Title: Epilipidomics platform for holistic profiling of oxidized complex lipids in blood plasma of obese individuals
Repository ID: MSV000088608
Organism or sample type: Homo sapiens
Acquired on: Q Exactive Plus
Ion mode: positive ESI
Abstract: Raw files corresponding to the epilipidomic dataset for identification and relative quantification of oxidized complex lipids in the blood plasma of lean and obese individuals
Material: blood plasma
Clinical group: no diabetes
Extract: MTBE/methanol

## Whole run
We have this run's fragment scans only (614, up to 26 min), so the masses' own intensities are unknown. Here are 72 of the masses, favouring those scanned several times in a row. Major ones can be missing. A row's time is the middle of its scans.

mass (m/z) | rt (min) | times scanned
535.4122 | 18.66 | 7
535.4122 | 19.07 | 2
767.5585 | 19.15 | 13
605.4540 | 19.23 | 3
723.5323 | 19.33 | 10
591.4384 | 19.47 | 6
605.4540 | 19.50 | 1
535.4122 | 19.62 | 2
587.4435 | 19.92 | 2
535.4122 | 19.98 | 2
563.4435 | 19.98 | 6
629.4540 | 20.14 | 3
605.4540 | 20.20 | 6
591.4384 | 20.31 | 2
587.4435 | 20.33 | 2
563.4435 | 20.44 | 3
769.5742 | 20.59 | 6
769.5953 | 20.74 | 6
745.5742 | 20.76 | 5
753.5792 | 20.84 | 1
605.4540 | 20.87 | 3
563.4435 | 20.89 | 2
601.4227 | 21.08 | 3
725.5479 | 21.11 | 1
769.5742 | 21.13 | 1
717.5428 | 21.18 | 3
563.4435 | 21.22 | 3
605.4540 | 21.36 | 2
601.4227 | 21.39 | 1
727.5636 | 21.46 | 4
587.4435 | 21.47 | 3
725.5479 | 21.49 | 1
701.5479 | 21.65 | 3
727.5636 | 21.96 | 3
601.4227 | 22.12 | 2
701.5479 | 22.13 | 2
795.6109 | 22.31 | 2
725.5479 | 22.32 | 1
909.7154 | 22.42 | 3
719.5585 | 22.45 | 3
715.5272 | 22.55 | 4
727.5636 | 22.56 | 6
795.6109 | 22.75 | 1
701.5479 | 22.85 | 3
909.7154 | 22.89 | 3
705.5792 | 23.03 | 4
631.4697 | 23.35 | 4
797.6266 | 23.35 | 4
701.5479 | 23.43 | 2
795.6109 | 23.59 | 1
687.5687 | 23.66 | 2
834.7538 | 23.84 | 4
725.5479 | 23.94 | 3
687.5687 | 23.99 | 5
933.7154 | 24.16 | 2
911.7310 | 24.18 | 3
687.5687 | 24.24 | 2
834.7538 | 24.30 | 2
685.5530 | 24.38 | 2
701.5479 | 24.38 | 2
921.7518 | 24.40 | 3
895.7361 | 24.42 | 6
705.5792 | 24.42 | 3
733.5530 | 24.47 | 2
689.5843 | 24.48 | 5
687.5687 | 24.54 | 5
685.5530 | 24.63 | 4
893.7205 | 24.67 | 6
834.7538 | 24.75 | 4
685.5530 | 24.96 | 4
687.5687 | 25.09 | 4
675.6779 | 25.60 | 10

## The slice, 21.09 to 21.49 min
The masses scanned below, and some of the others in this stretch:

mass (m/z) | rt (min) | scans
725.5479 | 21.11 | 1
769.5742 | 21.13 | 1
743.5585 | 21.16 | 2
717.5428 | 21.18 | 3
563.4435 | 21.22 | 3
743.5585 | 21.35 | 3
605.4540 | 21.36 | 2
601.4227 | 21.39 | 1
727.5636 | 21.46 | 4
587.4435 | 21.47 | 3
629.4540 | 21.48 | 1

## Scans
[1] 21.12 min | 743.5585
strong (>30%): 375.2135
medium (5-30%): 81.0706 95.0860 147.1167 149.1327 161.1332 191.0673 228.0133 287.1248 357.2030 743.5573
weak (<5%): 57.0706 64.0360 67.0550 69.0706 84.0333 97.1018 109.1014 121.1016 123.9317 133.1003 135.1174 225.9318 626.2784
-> Fragment formulas: 161.1332 C12H17+, 149.1327 C11H17+, 147.1167 C11H15+, 97.1018 C7H13+, 95.0860 C7H11+, 81.0706 C6H9+. Tentative composition C47H76NaO5+.

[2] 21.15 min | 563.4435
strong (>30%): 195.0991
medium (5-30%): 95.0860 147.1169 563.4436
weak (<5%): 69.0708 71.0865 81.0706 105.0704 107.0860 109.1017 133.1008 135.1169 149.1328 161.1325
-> Fragment formulas: 195.0991 C9H16NaO3+, 161.1325 C12H17+, 147.1169 C11H15+, 109.1017 C8H13+, 95.0860 C7H11+, 69.0708 C5H9+. Tentative composition C36H60NaO3+. Likely class: Steroids and steroid derivatives.
Structure candidates for C36H60O3 [M+Na]+, most likely first: CC(C)CCCC(C)C1CCC2C3CC=C4CC(OC(=O)CCCCCCCC=O)CCC4(C)C3CCC12C, p=34% | CC(=O)CCCCCCC(=O)OC1CCC2(C)C(=CCC3C2CCC2(C)C(C(C)CCCC(C)C)CCC32)C1, p=7% | not listed, p=59%

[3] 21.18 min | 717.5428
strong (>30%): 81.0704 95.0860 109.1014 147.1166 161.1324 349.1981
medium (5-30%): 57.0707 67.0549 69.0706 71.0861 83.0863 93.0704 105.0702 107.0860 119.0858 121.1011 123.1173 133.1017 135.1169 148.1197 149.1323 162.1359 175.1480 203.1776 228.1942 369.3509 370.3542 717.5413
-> Small ions: 135.1169 C10H15+, 109.1014 C8H13+, 105.0702 C8H9+, 95.0860 C7H11+, 81.0704 C6H9+.

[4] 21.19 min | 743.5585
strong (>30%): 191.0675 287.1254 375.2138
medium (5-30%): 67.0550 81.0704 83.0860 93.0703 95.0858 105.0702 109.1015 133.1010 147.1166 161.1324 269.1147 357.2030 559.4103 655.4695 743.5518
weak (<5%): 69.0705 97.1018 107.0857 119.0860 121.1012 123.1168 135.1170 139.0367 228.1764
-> Fragments: 95.0858 C7H11+, 81.0704 C6H9+. Tentative composition C47H76NaO5+.

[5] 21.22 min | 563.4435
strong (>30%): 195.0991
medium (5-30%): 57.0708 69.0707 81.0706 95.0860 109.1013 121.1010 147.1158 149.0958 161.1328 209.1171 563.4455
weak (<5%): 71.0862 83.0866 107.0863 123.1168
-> Peaks explained: 195.0991 C9H16NaO3+, 161.1328 C12H17+, 109.1013 C8H13+, 95.0860 C7H11+, 81.0706 C6H9+, 57.0708 C4H9+. Tentative composition C36H60NaO3+. Likely class: Steroids and steroid derivatives.
Structure candidates for C36H60O3 [M+Na]+, most likely first: CC(C)CCCC(C)C1CCC2C3CC=C4CC(OC(=O)CCCCCCCC=O)CCC4(C)C3CCC12C, p=34% | CC(=O)CCCCCCC(=O)OC1CCC2(C)C(=CCC3C2CCC2(C)C(C(C)CCCC(C)C)CCC32)C1, p=7% | not listed, p=59%

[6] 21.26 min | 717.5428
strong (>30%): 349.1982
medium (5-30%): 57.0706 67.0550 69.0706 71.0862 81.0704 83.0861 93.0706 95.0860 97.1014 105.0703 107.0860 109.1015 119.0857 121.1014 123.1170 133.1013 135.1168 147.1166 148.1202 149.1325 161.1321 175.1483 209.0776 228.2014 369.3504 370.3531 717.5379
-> Small ions: 109.1015 C8H13+, 95.0860 C7H11+, 83.0861 C6H11+, 81.0704 C6H9+, 71.0862 C5H11+.

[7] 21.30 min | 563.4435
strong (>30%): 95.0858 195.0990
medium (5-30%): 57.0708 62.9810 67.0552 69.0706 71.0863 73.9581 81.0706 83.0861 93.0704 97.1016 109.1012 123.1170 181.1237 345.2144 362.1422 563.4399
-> Likely formula C36H60O3 ([M+Na]+, ion C36H60NaO3+). Likely class: Steroids and steroid derivatives. This scan alone may not settle the call.
Structure candidates for C36H60O3 [M+Na]+, most likely first: CC(=O)CCCCCCC(=O)OC1CCC2(C)C(=CCC3C2CCC2(C)C(C(C)CCCC(C)C)CCC32)C1, p=12% | CC(C)CCCC(C)C1CCC2C3CC=C4CC(OC(=O)CCCCCCCC=O)CCC4(C)C3CCC12C, p=11% | not listed, p=77%

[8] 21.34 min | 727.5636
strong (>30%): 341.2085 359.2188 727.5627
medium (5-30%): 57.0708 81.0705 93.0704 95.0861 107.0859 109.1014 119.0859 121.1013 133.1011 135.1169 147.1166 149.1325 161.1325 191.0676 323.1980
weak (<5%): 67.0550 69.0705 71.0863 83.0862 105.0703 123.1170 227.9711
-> Peaks explained: 161.1325 C12H17+, 147.1166 C11H15+, 135.1169 C10H15+, 109.1014 C8H13+, 95.0861 C7H11+, 81.0705 C6H9+. Tentative composition C47H76NaO4+.

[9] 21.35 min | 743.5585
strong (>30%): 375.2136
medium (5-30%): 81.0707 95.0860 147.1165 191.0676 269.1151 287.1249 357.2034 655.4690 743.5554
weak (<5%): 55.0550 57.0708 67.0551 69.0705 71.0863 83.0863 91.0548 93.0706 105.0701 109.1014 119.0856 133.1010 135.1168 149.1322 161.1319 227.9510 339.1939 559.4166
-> Assigned ions: 269.1151 C15H18NaO3+, 147.1165 C11H15+, 109.1014 C8H13+, 95.0860 C7H11+, 81.0707 C6H9+, 67.0551 C5H7+. Tentative composition C47H76NaO5+.

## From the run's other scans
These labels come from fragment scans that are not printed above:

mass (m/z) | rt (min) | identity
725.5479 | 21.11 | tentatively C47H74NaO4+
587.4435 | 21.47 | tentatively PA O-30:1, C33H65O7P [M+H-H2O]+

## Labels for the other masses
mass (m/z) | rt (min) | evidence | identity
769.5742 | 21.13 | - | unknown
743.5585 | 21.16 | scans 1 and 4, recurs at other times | tentatively C47H76NaO5+ (perhaps background, or a peak's tail)
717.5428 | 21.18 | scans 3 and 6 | unknown
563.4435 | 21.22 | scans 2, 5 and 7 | probably C36H60O3 [M+Na]+
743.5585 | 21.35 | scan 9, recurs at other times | tentatively C47H76NaO5+ (perhaps background, or a peak's tail)
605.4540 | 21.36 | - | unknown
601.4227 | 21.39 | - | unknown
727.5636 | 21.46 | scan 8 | tentatively C47H76NaO4+
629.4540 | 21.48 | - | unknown